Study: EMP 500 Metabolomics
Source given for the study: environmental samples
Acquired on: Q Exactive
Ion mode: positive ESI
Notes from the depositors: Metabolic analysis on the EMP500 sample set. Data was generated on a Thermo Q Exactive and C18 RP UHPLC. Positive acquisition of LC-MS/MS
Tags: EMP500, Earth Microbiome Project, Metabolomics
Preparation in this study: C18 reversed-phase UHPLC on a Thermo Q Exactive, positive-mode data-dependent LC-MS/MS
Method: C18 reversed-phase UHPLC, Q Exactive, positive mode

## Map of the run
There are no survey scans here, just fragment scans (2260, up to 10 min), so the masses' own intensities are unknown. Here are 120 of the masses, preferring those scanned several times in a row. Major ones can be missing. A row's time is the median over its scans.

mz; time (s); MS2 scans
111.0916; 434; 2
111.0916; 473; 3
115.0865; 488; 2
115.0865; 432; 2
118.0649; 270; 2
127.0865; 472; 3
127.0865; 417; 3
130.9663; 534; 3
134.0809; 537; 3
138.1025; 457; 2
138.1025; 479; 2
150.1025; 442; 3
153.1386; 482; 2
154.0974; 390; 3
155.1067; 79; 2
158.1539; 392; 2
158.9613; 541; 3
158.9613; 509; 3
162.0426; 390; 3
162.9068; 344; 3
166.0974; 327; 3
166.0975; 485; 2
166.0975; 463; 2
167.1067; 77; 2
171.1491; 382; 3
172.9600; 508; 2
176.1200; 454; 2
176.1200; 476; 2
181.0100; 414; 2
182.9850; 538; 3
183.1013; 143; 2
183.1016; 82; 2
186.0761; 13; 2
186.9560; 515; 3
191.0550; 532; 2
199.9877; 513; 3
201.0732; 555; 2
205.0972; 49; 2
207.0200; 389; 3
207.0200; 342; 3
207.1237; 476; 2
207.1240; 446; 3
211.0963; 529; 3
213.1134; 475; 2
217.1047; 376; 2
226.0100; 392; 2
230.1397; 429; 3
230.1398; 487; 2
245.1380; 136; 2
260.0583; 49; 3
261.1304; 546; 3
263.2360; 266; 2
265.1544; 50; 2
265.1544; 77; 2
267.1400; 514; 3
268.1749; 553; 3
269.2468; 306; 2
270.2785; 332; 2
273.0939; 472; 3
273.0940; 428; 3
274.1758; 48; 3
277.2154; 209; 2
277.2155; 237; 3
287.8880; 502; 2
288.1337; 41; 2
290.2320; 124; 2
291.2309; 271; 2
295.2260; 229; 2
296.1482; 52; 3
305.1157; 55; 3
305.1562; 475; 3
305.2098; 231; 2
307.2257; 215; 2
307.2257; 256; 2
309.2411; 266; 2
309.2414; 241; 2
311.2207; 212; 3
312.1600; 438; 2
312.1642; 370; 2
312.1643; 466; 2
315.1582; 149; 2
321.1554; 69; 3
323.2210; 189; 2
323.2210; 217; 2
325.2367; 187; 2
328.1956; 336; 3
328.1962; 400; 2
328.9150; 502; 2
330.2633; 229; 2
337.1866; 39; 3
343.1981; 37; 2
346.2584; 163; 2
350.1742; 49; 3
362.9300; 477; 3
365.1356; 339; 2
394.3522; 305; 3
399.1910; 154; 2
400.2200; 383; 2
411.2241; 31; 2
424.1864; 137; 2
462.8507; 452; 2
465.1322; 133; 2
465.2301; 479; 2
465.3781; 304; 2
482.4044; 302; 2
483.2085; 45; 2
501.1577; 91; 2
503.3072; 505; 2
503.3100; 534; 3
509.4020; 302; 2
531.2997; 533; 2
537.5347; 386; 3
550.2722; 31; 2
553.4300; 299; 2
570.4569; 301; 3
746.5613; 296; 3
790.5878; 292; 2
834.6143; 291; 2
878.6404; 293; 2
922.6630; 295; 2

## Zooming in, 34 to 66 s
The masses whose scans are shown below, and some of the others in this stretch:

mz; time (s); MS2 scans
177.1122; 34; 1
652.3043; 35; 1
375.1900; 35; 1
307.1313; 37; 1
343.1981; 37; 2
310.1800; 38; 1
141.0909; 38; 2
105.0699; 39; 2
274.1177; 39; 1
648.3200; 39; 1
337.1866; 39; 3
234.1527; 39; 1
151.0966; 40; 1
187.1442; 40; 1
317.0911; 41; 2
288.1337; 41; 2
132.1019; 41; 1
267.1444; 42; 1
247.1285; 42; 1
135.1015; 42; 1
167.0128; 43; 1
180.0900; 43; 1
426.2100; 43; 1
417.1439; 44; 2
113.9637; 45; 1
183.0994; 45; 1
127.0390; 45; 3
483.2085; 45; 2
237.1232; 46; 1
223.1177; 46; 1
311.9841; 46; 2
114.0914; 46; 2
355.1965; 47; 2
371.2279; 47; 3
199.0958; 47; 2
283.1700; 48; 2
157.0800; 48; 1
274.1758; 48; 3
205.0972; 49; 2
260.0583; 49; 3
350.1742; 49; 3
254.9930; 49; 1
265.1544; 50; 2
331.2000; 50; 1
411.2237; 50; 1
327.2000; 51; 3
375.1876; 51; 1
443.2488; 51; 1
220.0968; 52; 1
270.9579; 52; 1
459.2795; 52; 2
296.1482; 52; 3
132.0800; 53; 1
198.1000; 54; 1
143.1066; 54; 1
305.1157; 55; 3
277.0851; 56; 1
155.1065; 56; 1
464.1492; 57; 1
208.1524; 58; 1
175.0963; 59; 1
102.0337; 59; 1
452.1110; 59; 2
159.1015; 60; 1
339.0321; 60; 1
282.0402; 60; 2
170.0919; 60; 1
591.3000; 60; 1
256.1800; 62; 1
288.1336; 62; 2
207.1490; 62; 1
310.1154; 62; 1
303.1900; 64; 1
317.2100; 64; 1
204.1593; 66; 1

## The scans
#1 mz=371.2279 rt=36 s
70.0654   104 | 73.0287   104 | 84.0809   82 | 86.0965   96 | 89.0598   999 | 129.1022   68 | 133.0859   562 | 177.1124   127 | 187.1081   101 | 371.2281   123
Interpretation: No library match. Ranked ion formulas (unconfirmed): C17H31N4O5+ 0.34. Low-mass fragments fit 89.0598 C4H9O2+, 86.0965 C5H12N+, 84.0809 C5H10N+, 73.0287 C3H5O2+, 70.0654 C4H8N+. Often a marker: 89.0598 (polyethylene glycol unit); isomers are possible.

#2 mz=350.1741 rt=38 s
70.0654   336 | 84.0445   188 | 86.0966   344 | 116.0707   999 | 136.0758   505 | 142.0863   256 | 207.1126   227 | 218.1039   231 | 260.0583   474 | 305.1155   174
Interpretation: Ion formula probably C14H28N3O5S+. This spectrum alone may not be enough to confirm it. Confidence 0.60.
Peak assignments:
- 305.1155: C12H21N2O5S+ (loss of C2H7N)
- 218.1039: C12H14N2O2+•
- 207.1126: C11H15N2O2+
- 142.0863: C7H12NO2+
- 136.0758: C8H10NO+
- 116.0707: C5H10NO2+
- 86.0966: C5H12N+
- 84.0445: C4H6NO+
- 70.0654: C4H8N+
Structure candidates for C14H27N3O5S [M+H]+, most likely first:
- Thr-Val-Met, CSCCC(NC(=O)C(NC(=O)C(N)C(C)O)C(C)C)C(=O)O: 0.27
- not listed: 0.73

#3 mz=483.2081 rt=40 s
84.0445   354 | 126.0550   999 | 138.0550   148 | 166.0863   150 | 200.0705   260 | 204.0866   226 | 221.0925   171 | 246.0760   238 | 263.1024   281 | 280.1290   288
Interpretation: Level 3: related to the [M+H]+ ion of Aspartylglycosamine, CC(=O)NC1C(NC(=O)CC(N)C(=O)O)OC(CO)C(O)C1O, with +C9H9NO (+147.0684 Da). Ion C21H31N4O9+, neutral C21H30N4O9. The scaffold is a hypothesis.
Peak assignments:
- 280.1290: C13H18N3O4+
- 263.1024: C13H15N2O4+
- 221.0925: C11H13N2O3+
- 204.0866: C8H14NO5+
- 138.0550: C7H8NO2+
- 126.0550: C6H8NO2+
- 84.0445: C4H6NO+

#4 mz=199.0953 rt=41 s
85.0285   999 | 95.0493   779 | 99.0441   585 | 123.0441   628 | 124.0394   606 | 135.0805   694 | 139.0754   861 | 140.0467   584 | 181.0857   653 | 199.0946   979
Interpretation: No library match. Formula: undetermined. Losses from the precursor: H2O to 181.0857, C2H4O2 to 139.0754, CH2O2 + H2O to 135.0805. Low-mass fragments fit 85.0285 C4H5O2+.

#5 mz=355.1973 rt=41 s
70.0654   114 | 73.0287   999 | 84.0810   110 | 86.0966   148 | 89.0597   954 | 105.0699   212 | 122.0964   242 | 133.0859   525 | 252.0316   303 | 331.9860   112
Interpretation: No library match. Ranked ion formulas (unconfirmed): C16H27N4O5+ 0.13. Low-mass fragments fit 122.0964 C8H12N+, 105.0699 C8H9+, 89.0597 C4H9O2+, 86.0966 C5H12N+, 84.0810 C5H10N+, 73.0287 C3H5O2+, 70.0654 C4H8N+. Often a marker: 89.0597 (polyethylene glycol unit); isomers are possible.

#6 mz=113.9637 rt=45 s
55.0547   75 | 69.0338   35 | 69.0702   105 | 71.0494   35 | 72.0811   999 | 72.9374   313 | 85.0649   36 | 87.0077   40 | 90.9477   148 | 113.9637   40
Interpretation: Likely iron adduct ion: FeC2H4NO+. This scan alone may not settle the call. Confidence 0.95.

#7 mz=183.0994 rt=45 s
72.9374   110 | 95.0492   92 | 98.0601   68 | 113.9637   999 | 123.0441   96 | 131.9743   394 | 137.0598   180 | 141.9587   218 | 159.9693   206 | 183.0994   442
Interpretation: Likely inorganic or metal-containing ion. This scan alone may not settle the call. Confidence 0.78.

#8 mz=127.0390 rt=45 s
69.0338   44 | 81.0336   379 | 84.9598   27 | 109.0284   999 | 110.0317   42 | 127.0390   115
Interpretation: Ion formula C6H7O3+; adduct and structure open. Confidence 1.00.
Peak assignments:
- 127.0390: precursor
- 109.0284: C6H5O2+ (loss of H2O)
- 81.0336: C5H5O+ (loss of CH2O2)
- 69.0338: C4H5O+ (loss of C2H2O2)

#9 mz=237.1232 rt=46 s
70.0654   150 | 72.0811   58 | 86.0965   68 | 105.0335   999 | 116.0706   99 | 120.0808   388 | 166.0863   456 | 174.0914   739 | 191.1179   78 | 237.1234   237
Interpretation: [M+H]+ of C12H16N2O3; best candidate, uncertain: n5-benzoylornithine, NC(CCCNC(=O)c1ccccc1)C(=O)O. Confidence 0.63. Likely class: Carboxylic acids and derivatives.
Peak assignments:
- 237.1234: precursor
- 191.1179: C11H15N2O+ (loss of CH2O2)
- 174.0914: C11H12NO+ (loss of CH5NO2)
- 166.0863: C9H12NO2+ (loss of C3H5NO)
- 120.0808: C8H10N+
- 116.0706: C5H10NO2+
- 105.0335: C7H5O+
- 86.0965: C5H12N+
- 72.0811: C4H10N+
- 70.0654: C4H8N+
Structure candidates for C12H16N2O3 [M+H]+, most likely first:
- n5-benzoylornithine, NC(CCCNC(=O)c1ccccc1)C(=O)O: 0.63
- 5-amino-2-benzamidopentanoic acid, NCCCC(NC(=O)c1ccccc1)C(=O)O: 0.07
- not listed: 0.30

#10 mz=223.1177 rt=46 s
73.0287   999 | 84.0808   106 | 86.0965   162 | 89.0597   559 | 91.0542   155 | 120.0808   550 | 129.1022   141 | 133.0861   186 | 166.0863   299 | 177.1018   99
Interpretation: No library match. Ranked ion formulas (unconfirmed): C10H15N4O2+ 0.09. Low-mass fragments fit 133.0861 C6H13O3+, 120.0808 C8H10N+, 89.0597 C4H9O2+, 86.0965 C5H12N+, 84.0808 C5H10N+, 73.0287 C3H5O2+. Often a marker: 133.0861 (polyethylene glycol unit), 120.0808 (phenylalanine immonium), 89.0597 (polyethylene glycol unit); isomers are possible.

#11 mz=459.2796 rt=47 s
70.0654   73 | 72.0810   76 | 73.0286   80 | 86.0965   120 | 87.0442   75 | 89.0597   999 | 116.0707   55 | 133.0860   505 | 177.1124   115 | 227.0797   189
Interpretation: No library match. Formula: undetermined. Low-mass fragments fit 116.0707 C5H10NO2+, 89.0597 C4H9O2+, 87.0442 C4H7O2+, 86.0965 C5H12N+, 73.0286 C3H5O2+, 72.0810 C4H10N+, 70.0654 C4H8N+. Often a marker: 89.0597 (polyethylene glycol unit); isomers are possible.

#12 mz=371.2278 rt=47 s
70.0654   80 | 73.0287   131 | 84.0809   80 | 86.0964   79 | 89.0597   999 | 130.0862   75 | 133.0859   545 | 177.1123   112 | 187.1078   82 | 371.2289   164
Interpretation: Likely Octaethylene glycol, OCCOCCOCCOCCOCCOCCOCCOCCO (C16H34O9, [M+H]+). This scan alone may not settle the call. Confidence 0.82.
Peak assignments:
- 371.2289: precursor
- 177.1123: C8H17O4+
- 133.0859: C6H13O3+
- 89.0597: C4H9O2+
- 73.0287: C3H5O2+
Structure candidates for C16H34O9 [M+H]+, most likely first:
- Octaethylene glycol, OCCOCCOCCOCCOCCOCCOCCOCCO: 0.82
- not listed: 0.18

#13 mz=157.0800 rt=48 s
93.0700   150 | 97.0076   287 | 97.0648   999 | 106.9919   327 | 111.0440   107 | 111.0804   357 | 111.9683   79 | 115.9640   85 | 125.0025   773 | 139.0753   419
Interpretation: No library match. Formula: undetermined. Low-mass fragments fit 93.0700 C7H9+.

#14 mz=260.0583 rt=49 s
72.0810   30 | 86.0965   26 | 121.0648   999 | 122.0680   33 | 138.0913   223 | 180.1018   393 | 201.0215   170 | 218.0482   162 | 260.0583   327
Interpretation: Likely [4-(2-acetamidoethyl)phenyl] hydrogen sulfate, CC(=O)NCCc1ccc(OS(=O)(=O)O)cc1 (C10H13NO5S, [M+H]+). Confidence 0.74. Likely class: Organic sulfuric acids and derivatives.
Peak assignments:
- 260.0583: precursor
- 218.0482: C8H12NO4S+ (loss of C2H2O)
- 201.0215: C8H9O4S+ (loss of C2H5NO)
- 180.1018: C10H14NO2+ (loss of SO3)
- 138.0913: C8H12NO+
- 121.0648: C8H9O+
Structure candidates for C10H13NO5S [M+H]+, most likely first:
- [4-(2-acetamidoethyl)phenyl] hydrogen sulfate, CC(=O)NCCc1ccc(OS(=O)(=O)O)cc1: 0.74
- not listed: 0.26

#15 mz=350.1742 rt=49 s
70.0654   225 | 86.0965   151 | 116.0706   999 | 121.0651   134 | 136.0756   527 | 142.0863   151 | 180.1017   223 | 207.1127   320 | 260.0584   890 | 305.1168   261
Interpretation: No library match. Ranked ion formulas (unconfirmed): C14H28N3O5S+ 0.09. Losses from the precursor: C2H7N to 305.1168. Low-mass fragments fit 121.0651 C8H9O+, 116.0706 C5H10NO2+, 86.0965 C5H12N+, 70.0654 C4H8N+. Often a marker: 86.0965 (leucine or isoleucine immonium), 70.0654 (proline immonium); isomers are possible.

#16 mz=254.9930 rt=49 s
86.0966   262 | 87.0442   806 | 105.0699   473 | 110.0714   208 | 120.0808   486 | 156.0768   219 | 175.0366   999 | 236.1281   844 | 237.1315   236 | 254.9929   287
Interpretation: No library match. Formula: undetermined. Losses from the precursor: SO3 to 175.0366.

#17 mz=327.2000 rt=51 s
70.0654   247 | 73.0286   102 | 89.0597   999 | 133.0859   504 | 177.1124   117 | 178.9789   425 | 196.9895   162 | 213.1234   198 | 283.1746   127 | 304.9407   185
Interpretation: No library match. Formula: undetermined. Low-mass fragments fit 89.0597 C4H9O2+, 73.0286 C3H5O2+, 70.0654 C4H8N+. Often a marker: 89.0597 (polyethylene glycol unit), 70.0654 (proline immonium); isomers are possible.

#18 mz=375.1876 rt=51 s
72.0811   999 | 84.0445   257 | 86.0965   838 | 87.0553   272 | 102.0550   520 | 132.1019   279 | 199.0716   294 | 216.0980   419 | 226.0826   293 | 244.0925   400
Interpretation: Likely formula C15H26N4O7 ([M+H]+, ion C15H27N4O7+). This scan alone may not settle the call. Confidence 0.83.
Peak assignments:
- 244.0925: C9H14N3O5+
- 226.0826: C9H12N3O4+
- 216.0980: C8H14N3O4+
- 199.0716: C8H11N2O4+
- 132.1019: C6H14NO2+
- 102.0550: C4H8NO2+
- 87.0553: C3H7N2O+
- 86.0965: C5H12N+
- 84.0445: C4H6NO+
- 72.0811: C4H10N+

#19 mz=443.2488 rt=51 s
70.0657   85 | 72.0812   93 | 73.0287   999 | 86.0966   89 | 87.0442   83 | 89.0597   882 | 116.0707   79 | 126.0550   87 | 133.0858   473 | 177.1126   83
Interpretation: Likely formula C19H38O11 ([M+H]+, ion C19H39O11+). Confidence 0.74.
Peak assignments:
- 177.1126: C8H17O4+
- 133.0858: C6H13O3+
- 89.0597: C4H9O2+
- 87.0442: C4H7O2+
- 73.0287: C3H5O2+
Structure candidates for C19H38O11 [M+H]+, most likely first:
- O=COCCOCCOCCOCCOCCOCCOCCOCCOCCO (in silico): 0.17
- O=C(O)CCOCCOCCOCCOCCOCCOCCOCCOCCO: 0.05
- not listed: 0.78

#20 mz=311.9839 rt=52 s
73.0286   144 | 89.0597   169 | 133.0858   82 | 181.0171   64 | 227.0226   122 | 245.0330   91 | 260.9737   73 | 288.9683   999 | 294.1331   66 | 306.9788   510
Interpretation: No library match. Formula: undetermined. Low-mass fragments fit 89.0597 C4H9O2+, 73.0286 C3H5O2+. Often a marker: 89.0597 (polyethylene glycol unit); isomers are possible.

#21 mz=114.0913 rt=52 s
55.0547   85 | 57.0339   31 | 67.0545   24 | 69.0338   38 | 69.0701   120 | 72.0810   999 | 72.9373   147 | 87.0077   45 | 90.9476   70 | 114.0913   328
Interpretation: Likely formula C6H11NO ([M+H]+, ion C6H12NO+). Confidence 0.76.
Peak assignments:
- 114.0913: precursor
- 72.0810: C4H10N+ (loss of C2H2O)
- 69.0701: C5H9+ (loss of CH3NO)
- 55.0547: C4H7+ (loss of C2H5NO)

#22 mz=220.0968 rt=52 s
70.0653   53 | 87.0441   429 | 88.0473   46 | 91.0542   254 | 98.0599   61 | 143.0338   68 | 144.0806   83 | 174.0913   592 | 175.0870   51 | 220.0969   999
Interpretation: Ion formula C12H14NO3+; adduct and structure open. Confidence 1.00.
Peak assignments:
- 220.0969: precursor
- 174.0913: C11H12NO+ (loss of CH2O2)
- 144.0806: C10H10N+ (loss of C2H4O3)
- 98.0599: C5H8NO+
- 91.0542: C7H7+
- 87.0441: C4H7O2+
- 70.0653: C4H8N+

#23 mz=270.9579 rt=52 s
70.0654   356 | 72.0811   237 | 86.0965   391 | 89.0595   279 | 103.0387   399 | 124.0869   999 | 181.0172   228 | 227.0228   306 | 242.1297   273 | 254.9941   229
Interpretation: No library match. Formula: undetermined. Low-mass fragments fit 70.0654 C4H8N+. Often a marker: 70.0654 (proline immonium); isomers are possible.

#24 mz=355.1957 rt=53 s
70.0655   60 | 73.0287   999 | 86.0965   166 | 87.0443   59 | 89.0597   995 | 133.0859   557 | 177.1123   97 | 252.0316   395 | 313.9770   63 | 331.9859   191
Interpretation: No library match. Formula: undetermined. Low-mass fragments fit 89.0597 C4H9O2+, 87.0443 C4H7O2+, 86.0965 C5H12N+, 73.0287 C3H5O2+, 70.0655 C4H8N+. Often a marker: 89.0597 (polyethylene glycol unit), 86.0965 (leucine or isoleucine immonium); isomers are possible.

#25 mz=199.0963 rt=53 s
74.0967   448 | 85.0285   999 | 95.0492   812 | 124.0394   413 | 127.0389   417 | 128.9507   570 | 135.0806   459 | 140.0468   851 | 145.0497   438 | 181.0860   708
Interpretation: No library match. Formula: undetermined. Losses from the precursor: H2O to 181.0860, CH2O2 + H2O to 135.0806. Low-mass fragments fit 135.0806 C9H11O+, 124.0394 C6H6NO2+, 85.0285 C4H5O2+.

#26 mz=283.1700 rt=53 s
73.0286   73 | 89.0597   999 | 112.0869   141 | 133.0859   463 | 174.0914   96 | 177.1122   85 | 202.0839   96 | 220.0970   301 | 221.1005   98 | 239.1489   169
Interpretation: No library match. Formula: undetermined. Low-mass fragments fit 89.0597 C4H9O2+, 73.0286 C3H5O2+. Often a marker: 89.0597 (polyethylene glycol unit); isomers are possible.

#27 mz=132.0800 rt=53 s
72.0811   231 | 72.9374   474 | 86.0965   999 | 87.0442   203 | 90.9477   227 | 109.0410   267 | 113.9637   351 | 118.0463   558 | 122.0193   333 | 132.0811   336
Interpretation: Ion formula probably C9H10N+. This scan alone may not settle the call. Much of the strong signal is not assigned to this ion.

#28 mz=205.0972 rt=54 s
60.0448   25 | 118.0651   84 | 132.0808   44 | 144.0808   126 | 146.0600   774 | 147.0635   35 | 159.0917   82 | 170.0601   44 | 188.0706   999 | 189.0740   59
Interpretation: Tryptophan, C11H12N2O2, [M+H]+, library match (level 2). SMILES NC(Cc1c[nH]c2ccccc12)C(=O)O Alternative with the same formula: O=C(O)CNCc1c[nH]c2ccccc12. Class: Organoheterocyclic compounds / Indoles and derivatives.
Peak assignments:
- 188.0706: C11H10NO2+ (loss of NH3)
- 170.0601: C11H8NO+ (loss of H2O + NH3)
- 159.0917: C10H11N2+ (loss of CH2O2)
- 146.0600: C9H8NO+ (loss of C2H5NO)
- 144.0808: C10H10N+ (loss of CH3NO2)
- 132.0808: C9H10N+ (loss of C2H3NO2)
- 118.0651: C8H8N+ (loss of C3H5NO2)

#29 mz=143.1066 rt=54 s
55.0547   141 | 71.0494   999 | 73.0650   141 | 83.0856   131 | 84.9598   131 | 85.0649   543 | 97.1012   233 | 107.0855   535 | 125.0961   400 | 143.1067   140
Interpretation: Likely formula C8H14O2 ([M+H]+, ion C8H15O2+). Confidence 0.89.
Peak assignments:
- 143.1067: precursor
- 125.0961: C8H13O+ (loss of H2O)
- 107.0855: C8H11+ (loss of 2 H2O)
- 97.1012: C7H13+ (loss of CH2O2)
- 85.0649: C5H9O+ (loss of C3H6O)
- 83.0856: C6H11+ (loss of C2H4O2)
- 73.0650: C4H9O+ (loss of C4H6O)
- 71.0494: C4H7O+ (loss of C4H8O)
- 55.0547: C4H7+ (loss of C4H8O2)

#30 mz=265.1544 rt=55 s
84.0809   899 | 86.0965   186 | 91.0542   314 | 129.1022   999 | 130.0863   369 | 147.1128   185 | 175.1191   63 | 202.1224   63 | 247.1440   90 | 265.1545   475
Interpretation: Likely formula C14H20N2O3 ([M+H]+, ion C14H21N2O3+). Confidence 0.98. Likely class: Carboxylic acids and derivatives.
Peak assignments:
- 265.1545: precursor
- 247.1440: C14H19N2O2+ (loss of H2O)
- 202.1224: C13H16NO+ (loss of CH5NO2)
- 147.1128: C6H15N2O2+
- 130.0863: C6H12NO2+
- 129.1022: C6H13N2O+
- 91.0542: C7H7+
- 86.0965: C5H12N+
- 84.0809: C5H10N+
Structure candidates for C14H20N2O3 [M+H]+, most likely first:
- 6-amino-2-[(2-phenylacetyl)amino]hexanoic acid, NCCCCC(NC(=O)Cc1ccccc1)C(=O)O (in silico): 0.12
- not listed: 0.88

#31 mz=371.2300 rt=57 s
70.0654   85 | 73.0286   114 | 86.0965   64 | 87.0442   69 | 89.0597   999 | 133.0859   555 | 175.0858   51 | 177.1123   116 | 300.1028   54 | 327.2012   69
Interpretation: [M+H]+ of C16H34O9; probably Octaethylene glycol, OCCOCCOCCOCCOCCOCCOCCOCCO or a near isomer. Confidence 0.75.
Peak assignments:
- 327.2012: C14H31O8+ (loss of C2H4O)
- 177.1123: C8H17O4+
- 133.0859: C6H13O3+
- 89.0597: C4H9O2+
- 87.0442: C4H7O2+
- 73.0286: C3H5O2+
Structure candidates for C16H34O9 [M+H]+, most likely first:
- Octaethylene glycol, OCCOCCOCCOCCOCCOCCOCCOCCO: 0.45
- not listed: 0.55

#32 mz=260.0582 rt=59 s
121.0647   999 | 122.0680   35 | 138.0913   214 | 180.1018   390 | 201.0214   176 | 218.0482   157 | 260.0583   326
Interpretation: Likely [4-(2-acetamidoethyl)phenyl] hydrogen sulfate, CC(=O)NCCc1ccc(OS(=O)(=O)O)cc1 (C10H13NO5S, [M+H]+). Confidence 0.74. Likely class: Organic sulfuric acids and derivatives.
Peak assignments:
- 260.0583: precursor
- 218.0482: C8H12NO4S+ (loss of C2H2O)
- 201.0214: C8H9O4S+ (loss of C2H5NO)
- 180.1018: C10H14NO2+ (loss of SO3)
- 138.0913: C8H12NO+
- 121.0647: C8H9O+
Structure candidates for C10H13NO5S [M+H]+, most likely first:
- [4-(2-acetamidoethyl)phenyl] hydrogen sulfate, CC(=O)NCCc1ccc(OS(=O)(=O)O)cc1: 0.74
- not listed: 0.26

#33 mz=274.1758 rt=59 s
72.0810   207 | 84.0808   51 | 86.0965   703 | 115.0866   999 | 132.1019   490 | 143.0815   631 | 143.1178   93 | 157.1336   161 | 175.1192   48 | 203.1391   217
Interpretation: Likely formula C12H23N3O4 ([M+H]+, ion C12H24N3O4+). Confidence 0.97.
Peak assignments:
- 203.1391: C9H19N2O3+ (loss of C3H5NO)
- 157.1336: C8H17N2O+
- 143.1178: C7H15N2O+
- 143.0815: C6H11N2O2+
- 132.1019: C6H14NO2+
- 115.0866: C5H11N2O+
- 86.0965: C5H12N+
- 84.0808: C5H10N+
- 72.0810: C4H10N+

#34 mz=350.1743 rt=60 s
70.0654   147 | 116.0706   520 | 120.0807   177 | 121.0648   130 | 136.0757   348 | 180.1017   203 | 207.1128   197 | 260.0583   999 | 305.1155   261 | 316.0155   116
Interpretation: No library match. Formula: undetermined. Losses from the precursor: C2H7N to 305.1155. Low-mass fragments fit 120.0807 C8H10N+, 116.0706 C5H10NO2+, 70.0654 C4H8N+. Often a marker: 120.0807 (phenylalanine immonium); isomers are possible.

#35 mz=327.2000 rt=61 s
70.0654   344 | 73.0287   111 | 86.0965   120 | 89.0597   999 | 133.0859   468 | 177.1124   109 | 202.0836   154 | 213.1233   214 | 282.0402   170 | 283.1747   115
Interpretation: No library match. Formula: undetermined. Low-mass fragments fit 89.0597 C4H9O2+, 86.0965 C5H12N+, 73.0287 C3H5O2+, 70.0654 C4H8N+. Often a marker: 89.0597 (polyethylene glycol unit), 70.0654 (proline immonium); isomers are possible.

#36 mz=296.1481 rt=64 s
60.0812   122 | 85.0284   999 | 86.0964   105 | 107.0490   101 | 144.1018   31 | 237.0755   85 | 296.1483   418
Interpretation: Ion formula C15H22NO5+; adduct and structure open. Confidence 1.00. Likely class: Fatty Acyls.
Peak assignments:
- 296.1483: precursor
- 237.0755: C12H13O5+ (loss of C3H9N)
- 107.0490: C7H7O+
- 86.0964: C5H12N+
- 85.0284: C4H5O2+
- 60.0812: C3H10N+
Structure candidates for C15H21NO5 [M+H]+, most likely first:
- 4-hydroxyphenylacetoylcarnitine, C[N+](C)(C)CC(CC(=O)[O-])OC(=O)Cc1ccc(O)cc1: 0.28
- C[N+](C)(C)CC(CC(=O)[O-])OC(=O)Cc1cccc(O)c1 (in silico): 0.03
- not listed: 0.69

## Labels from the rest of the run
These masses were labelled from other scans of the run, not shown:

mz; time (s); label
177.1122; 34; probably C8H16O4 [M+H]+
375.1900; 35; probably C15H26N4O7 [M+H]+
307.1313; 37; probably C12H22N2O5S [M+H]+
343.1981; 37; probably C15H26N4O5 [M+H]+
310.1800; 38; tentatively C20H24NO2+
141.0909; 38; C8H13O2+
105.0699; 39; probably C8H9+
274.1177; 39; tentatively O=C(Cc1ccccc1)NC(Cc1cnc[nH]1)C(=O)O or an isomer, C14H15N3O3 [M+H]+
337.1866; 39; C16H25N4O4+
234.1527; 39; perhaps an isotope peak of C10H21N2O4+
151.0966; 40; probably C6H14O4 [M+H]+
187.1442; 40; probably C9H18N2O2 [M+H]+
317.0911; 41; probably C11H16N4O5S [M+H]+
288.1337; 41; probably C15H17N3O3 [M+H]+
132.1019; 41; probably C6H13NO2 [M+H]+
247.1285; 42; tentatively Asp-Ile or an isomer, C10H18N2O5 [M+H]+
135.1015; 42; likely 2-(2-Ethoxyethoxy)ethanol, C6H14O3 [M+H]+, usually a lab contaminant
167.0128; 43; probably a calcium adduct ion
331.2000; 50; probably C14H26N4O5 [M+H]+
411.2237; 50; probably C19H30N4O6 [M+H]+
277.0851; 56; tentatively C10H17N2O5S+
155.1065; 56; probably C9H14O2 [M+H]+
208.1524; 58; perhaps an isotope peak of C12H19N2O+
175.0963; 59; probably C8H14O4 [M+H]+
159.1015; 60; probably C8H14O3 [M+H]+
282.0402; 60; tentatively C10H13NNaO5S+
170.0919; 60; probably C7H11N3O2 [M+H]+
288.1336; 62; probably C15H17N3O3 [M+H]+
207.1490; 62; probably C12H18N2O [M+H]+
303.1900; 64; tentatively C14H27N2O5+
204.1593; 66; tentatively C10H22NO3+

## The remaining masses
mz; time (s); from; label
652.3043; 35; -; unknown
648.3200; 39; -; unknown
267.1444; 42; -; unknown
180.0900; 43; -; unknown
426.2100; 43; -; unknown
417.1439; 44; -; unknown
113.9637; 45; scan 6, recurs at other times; probably an iron adduct ion (perhaps background, or a peak's tail)
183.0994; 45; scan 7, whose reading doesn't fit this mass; unknown
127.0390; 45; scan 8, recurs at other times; C6H7O3+ (perhaps background, or a peak's tail)
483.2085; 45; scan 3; probably C21H30N4O9 [M+H]+
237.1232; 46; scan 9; tentatively n5-benzoylornithine, C12H16N2O3 [M+H]+
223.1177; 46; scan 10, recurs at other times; unknown (perhaps background, or a peak's tail)
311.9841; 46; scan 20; unknown
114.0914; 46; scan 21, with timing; probably [M+H-H2O]+ of the molecule that gives 132.1019 (C6H13NO2)
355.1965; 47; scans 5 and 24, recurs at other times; unknown (perhaps background, or a peak's tail)
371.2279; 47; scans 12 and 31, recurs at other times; likely Octaethylene glycol, C16H34O9 [M+H]+, usually a lab contaminant (perhaps background, or a peak's tail)
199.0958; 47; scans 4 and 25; unknown
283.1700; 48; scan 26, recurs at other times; unknown (perhaps background, or a peak's tail)
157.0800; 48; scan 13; unknown
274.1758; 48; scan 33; probably C12H23N3O4 [M+H]+
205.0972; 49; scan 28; putatively Tryptophan or an isomer, C11H12N2O2 [M+H]+
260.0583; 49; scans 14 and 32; likely [4-(2-acetamidoethyl)phenyl] hydrogen sulfate, C10H13NO5S [M+H]+
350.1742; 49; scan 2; tentatively C14H28N3O5S+
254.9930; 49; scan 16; unknown
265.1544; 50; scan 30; probably C14H20N2O3 [M+H]+
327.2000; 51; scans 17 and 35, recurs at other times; unknown (perhaps background, or a peak's tail)
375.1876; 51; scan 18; probably C15H26N4O7 [M+H]+
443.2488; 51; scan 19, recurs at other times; probably C19H38O11 [M+H]+ (perhaps background, or a peak's tail)
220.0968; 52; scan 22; C12H14NO3+
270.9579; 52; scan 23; unknown
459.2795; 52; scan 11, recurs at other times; unknown (perhaps background, or a peak's tail)
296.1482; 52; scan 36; C15H22NO5+
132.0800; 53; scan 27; tentatively C9H10N+ (the spectrum may be mixed)
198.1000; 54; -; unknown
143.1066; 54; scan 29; probably C8H14O2 [M+H]+
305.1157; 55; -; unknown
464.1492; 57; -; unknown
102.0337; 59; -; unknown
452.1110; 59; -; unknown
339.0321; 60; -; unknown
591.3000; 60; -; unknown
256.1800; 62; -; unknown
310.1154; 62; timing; probably [M+Na]+ of the molecule that gives 288.1336 (C15H17N3O3)
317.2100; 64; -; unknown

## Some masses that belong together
- At 41 s, 2 masses probably come from one molecule, C6H13NO2: 132.1019 [M+H]+ and 114.0914 [M+H-H2O]+.
- At 62 s, 2 masses probably come from one molecule, C15H17N3O3: 288.1336 [M+H]+ and 310.1154 [M+Na]+.